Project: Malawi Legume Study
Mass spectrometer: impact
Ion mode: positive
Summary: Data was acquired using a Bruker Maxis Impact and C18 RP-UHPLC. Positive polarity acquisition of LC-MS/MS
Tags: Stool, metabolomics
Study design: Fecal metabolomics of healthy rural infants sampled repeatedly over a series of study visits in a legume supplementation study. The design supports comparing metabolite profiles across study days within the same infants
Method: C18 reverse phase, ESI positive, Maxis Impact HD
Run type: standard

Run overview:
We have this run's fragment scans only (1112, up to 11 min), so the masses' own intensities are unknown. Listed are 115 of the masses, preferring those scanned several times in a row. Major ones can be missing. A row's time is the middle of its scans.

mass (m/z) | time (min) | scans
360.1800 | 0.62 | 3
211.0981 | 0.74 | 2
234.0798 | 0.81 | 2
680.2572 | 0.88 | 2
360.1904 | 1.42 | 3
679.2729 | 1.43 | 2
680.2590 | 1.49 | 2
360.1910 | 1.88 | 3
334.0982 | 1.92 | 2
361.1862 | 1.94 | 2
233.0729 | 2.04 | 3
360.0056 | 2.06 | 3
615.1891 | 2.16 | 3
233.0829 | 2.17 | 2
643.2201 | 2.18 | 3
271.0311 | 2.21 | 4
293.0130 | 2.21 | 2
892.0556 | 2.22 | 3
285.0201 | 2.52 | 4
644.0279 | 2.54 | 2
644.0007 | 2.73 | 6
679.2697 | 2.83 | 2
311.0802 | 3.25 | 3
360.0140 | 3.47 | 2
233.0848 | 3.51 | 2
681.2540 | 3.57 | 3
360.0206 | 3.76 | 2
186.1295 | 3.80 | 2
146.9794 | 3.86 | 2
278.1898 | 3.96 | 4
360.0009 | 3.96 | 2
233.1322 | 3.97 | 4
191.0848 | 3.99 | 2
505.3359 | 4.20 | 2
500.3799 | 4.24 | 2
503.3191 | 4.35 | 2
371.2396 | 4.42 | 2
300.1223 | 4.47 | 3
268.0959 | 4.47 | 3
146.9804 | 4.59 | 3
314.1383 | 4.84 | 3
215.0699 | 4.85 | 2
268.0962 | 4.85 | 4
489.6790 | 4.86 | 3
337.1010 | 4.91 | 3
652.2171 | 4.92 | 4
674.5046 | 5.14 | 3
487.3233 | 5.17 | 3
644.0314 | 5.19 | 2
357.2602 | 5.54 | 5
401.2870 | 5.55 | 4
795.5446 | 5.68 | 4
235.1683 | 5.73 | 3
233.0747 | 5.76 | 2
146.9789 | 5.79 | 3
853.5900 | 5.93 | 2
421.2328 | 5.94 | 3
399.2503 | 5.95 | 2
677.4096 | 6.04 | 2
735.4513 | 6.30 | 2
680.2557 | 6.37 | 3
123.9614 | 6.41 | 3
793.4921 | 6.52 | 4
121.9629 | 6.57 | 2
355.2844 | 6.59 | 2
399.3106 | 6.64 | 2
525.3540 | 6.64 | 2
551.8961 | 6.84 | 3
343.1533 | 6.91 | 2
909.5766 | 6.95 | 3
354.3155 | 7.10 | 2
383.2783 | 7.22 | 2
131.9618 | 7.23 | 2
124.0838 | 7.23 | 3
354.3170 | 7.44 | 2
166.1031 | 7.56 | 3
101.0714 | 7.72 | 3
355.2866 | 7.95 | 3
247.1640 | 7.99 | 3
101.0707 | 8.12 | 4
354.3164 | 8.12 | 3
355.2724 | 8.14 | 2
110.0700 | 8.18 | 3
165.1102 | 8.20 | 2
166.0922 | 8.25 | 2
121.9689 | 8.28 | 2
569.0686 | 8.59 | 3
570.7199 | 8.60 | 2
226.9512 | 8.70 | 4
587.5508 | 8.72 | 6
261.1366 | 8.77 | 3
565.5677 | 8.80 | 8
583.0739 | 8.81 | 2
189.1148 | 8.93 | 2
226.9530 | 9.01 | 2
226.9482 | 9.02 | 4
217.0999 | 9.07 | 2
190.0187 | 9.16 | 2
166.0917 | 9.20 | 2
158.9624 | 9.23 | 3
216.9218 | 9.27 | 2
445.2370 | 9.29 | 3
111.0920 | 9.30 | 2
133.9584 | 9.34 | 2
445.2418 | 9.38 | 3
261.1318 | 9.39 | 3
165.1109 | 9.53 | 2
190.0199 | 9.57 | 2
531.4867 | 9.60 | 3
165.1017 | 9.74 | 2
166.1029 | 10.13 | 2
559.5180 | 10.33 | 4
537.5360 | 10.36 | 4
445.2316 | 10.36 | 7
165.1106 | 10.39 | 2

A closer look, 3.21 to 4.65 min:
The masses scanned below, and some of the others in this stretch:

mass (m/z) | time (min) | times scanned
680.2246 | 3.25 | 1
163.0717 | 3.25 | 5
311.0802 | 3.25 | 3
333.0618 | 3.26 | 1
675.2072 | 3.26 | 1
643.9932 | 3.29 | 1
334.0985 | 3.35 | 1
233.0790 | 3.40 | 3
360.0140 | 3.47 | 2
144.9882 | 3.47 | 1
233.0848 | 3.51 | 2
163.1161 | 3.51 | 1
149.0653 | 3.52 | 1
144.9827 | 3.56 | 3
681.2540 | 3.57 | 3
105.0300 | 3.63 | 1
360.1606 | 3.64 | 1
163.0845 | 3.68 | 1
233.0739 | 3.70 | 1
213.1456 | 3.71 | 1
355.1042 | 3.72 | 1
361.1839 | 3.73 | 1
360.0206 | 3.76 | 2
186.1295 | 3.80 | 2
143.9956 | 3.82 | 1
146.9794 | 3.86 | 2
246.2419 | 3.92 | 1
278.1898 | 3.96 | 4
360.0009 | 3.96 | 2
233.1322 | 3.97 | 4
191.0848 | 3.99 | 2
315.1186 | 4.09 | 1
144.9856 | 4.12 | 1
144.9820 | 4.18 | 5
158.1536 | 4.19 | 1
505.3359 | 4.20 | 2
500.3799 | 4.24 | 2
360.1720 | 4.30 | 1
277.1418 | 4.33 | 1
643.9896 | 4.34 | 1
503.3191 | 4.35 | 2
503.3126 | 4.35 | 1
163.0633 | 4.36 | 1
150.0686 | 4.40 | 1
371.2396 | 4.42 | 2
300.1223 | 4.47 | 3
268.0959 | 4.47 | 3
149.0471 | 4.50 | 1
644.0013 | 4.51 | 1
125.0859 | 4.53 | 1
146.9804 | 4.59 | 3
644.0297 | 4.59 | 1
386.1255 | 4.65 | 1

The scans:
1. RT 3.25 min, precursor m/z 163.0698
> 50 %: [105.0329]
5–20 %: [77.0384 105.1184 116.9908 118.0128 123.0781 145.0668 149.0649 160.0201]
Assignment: Losses from the precursor: C2H7N to 118.0128. No confident formula. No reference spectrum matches.

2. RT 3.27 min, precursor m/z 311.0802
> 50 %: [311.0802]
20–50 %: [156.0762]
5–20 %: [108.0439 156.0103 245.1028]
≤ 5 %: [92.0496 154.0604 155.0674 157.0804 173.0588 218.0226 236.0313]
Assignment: [M+H]+ of C12H14N4O4S, probably Sulfadimethoxine, COc1cc(NS(=O)(=O)c2ccc(N)cc2)nc(OC)n1.
Peak formulas, by exact mass: 92.0496 C6H6N+; 108.0439 C6H6NO+; 154.0604 C6H8N3O2+ (C6H7NO2S lost); 156.0762 C6H10N3O2+ (C6H5NO2S lost); 218.0226 C6H8N3O4S+ (C6H7N lost); 245.1028 C12H13N4O2+ (H2O2S lost); 311.0802 C12H15N4O4S+ (precursor)
Possible structures for C12H14N4O4S [M+H]+ (probability): Sulfadimethoxine, COc1cc(NS(=O)(=O)c2ccc(N)cc2)nc(OC)n1 (79%); sulphamoprine, COc1cc(OC)nc(NS(=O)(=O)c2ccc(N)cc2)n1 (9%); Sulfadoxine, COc1ncnc(NS(=O)(=O)c2ccc(N)cc2)c1OC (5%); none of these (7%)

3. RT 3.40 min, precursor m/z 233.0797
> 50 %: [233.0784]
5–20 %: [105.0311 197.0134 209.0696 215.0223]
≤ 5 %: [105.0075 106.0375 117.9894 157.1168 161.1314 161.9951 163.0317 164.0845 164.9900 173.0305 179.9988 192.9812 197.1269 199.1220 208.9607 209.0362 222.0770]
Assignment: Best ion formula, uncertain: C11H14NaO4+. Another ion of the same compound would help confirm this.

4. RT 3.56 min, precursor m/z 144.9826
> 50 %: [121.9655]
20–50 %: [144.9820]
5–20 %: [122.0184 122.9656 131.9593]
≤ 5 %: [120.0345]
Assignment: Likely inorganic or metal-containing ion.

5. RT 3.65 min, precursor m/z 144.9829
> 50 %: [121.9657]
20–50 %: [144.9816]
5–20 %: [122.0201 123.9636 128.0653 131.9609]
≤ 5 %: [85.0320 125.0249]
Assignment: Likely inorganic or metal-containing ion.

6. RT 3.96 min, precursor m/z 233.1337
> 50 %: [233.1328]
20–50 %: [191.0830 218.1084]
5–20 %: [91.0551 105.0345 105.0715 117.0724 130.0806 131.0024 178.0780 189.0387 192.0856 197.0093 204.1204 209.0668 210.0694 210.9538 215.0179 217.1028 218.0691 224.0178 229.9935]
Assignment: Composition C18H17+; not identified further. This scan alone may not settle the call.

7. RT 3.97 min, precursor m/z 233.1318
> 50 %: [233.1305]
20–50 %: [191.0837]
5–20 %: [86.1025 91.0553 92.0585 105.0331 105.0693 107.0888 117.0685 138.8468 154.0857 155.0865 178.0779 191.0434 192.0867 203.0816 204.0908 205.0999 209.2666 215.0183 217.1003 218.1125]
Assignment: Composition C18H17+; not identified further. This scan alone may not settle the call.

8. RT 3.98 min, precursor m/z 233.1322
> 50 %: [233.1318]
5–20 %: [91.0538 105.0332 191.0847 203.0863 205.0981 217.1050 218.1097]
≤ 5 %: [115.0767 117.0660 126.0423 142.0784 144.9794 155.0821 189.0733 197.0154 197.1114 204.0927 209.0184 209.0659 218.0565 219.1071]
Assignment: Best ion formula, uncertain: C18H17+.

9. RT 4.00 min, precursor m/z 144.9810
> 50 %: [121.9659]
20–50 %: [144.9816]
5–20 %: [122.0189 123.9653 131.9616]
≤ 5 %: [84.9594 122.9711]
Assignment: Likely inorganic or metal-containing ion.

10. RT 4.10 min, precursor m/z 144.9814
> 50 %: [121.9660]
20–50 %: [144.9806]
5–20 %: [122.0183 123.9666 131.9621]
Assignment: Likely inorganic or metal-containing ion.

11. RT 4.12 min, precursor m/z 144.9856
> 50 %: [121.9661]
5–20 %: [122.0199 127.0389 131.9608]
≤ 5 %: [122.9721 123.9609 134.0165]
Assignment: Best ion formula, uncertain: C5H2N2NaS+. Some main peaks are unassigned, so the spectrum may be mixed.

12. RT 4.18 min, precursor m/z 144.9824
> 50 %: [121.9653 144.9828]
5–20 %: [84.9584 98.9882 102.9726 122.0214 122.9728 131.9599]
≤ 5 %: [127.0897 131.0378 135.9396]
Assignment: Best ion formula, uncertain: C5H2N2NaS+. This scan alone may not settle the call. Some main peaks are unassigned, so the spectrum may be mixed.

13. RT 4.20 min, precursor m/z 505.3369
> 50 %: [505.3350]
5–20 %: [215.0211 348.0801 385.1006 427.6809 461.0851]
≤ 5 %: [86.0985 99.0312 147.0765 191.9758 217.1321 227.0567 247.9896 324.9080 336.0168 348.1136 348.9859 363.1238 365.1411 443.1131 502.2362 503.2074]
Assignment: Best ion formula, uncertain: C24H50NaO9+. Another ion of the same compound would help confirm this.

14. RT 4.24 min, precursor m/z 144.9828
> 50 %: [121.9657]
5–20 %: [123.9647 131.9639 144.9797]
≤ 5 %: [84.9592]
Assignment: Likely inorganic or metal-containing ion.

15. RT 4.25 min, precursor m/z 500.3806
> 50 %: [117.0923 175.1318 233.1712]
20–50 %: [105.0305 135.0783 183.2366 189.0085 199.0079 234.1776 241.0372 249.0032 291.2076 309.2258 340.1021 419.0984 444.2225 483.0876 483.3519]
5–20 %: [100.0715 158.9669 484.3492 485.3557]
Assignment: Tentatively PPG (8), CC(O)COC(C)COC(C)COC(C)COC(C)COC(C)COC(C)COC(C)CO (C24H50O9, [M+NH4]+). Some main peaks are unassigned, so the spectrum may be mixed.

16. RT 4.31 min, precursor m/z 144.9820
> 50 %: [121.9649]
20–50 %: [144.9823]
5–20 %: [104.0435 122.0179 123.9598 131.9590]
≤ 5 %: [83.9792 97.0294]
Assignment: Likely inorganic or metal-containing ion.

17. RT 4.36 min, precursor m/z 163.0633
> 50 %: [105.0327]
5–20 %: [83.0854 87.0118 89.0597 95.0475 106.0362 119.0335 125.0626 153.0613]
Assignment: By mass alone: 83.0854 C6H11+. No confident formula. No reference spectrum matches.

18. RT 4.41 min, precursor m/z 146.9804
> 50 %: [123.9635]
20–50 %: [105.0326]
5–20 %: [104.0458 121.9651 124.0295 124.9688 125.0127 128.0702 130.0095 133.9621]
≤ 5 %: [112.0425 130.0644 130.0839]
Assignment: Likely inorganic or metal-containing ion. This scan alone may not settle the call.

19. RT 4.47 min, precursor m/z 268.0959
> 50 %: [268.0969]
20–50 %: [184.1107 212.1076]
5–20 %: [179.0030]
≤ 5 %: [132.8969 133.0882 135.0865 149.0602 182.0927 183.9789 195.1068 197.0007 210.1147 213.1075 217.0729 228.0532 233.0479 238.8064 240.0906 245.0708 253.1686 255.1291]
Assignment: Best ion formula, uncertain: C16H14NO3+. This scan alone may not settle the call.
Peak formulas, by exact mass: 149.0602 C9H9O2+ (C7H5NO lost); 184.1107 C13H14N+ (C3O3 lost); 212.1076 C14H14NO+ (C2O2 lost); 268.0969 C16H14NO3+ (precursor)

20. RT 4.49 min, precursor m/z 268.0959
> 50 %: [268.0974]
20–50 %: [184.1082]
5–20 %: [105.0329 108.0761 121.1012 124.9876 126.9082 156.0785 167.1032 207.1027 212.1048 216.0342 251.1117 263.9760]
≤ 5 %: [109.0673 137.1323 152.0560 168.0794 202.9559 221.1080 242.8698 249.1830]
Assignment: Best ion formula, uncertain: C16H14NO3+. This scan alone may not settle the call.

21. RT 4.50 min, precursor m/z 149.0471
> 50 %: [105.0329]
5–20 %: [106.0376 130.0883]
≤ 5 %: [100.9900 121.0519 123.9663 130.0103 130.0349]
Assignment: Tentative formulas, best first: C6H5N4O+ 0.38. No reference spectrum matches.

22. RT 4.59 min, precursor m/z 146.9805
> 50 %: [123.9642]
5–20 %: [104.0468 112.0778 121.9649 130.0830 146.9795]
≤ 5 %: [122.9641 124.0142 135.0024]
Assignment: Likely inorganic or metal-containing ion.

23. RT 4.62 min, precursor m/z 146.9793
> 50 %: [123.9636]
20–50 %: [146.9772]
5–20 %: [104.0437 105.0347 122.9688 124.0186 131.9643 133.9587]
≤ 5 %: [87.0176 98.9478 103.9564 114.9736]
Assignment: Likely inorganic or metal-containing ion.

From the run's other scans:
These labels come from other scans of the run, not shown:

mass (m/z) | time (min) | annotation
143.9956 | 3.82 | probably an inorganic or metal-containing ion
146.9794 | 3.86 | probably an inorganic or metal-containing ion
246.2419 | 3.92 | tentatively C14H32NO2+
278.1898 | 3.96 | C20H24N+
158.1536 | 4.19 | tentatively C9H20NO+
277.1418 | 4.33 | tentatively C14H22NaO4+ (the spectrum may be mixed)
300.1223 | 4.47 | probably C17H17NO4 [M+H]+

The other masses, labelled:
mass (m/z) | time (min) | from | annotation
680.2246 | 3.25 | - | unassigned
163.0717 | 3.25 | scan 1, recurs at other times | unassigned (perhaps background, or a peak's tail)
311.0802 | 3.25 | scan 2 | likely Sulfadimethoxine, C12H14N4O4S [M+H]+, often an added standard
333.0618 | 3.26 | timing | probably [M+Na]+ of the molecule that gives 311.0802 (likely Sulfadimethoxine), often an added standard
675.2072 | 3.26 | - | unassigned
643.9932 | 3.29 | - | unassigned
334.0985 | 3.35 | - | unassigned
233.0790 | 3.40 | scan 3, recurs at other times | tentatively C11H14NaO4+ (perhaps background, or a peak's tail)
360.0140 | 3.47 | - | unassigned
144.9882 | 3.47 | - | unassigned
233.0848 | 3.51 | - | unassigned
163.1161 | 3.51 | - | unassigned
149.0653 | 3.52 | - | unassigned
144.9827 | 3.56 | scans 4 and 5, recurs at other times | probably an inorganic or metal-containing ion (perhaps background, or a peak's tail)
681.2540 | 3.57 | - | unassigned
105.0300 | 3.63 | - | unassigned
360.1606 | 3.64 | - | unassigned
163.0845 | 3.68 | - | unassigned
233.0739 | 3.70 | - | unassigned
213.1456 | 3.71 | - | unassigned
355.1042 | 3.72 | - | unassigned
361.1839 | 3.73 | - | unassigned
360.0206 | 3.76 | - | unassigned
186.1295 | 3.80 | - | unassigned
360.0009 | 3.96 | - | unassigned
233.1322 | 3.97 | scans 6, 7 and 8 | probably C18H17+
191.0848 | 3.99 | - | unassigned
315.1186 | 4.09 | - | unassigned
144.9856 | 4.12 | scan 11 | tentatively C5H2N2NaS+ (the spectrum may be mixed)
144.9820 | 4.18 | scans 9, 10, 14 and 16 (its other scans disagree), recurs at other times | probably an inorganic or metal-containing ion (perhaps background, or a peak's tail)
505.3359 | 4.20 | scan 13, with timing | probably [M+Na]+ of the molecule that gives 500.3799 (tentatively PPG (8)), usually a lab contaminant
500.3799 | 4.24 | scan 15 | tentatively PPG (8), C24H50O9 [M+NH4]+ (the spectrum may be mixed), usually a lab contaminant
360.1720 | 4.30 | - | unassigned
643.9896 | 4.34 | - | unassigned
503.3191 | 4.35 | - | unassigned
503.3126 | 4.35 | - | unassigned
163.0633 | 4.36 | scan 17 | unassigned
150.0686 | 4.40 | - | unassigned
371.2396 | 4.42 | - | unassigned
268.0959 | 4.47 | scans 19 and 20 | tentatively C16H14NO3+
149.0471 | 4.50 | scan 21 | unassigned
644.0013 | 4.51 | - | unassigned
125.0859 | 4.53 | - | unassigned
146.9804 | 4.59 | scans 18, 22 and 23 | probably an inorganic or metal-containing ion
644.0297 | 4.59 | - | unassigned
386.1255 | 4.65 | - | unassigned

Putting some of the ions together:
- At 3.25 min, 2 masses probably come from one molecule, likely Sulfadimethoxine (C12H14N4O4S), often an added standard: 311.0802 [M+H]+ and 333.0618 [M+Na]+.
- At 4.24 min, 2 masses probably come from one molecule, tentatively PPG (8) (C24H50O9), usually a lab contaminant: 500.3799 [M+NH4]+ and 505.3359 [M+Na]+.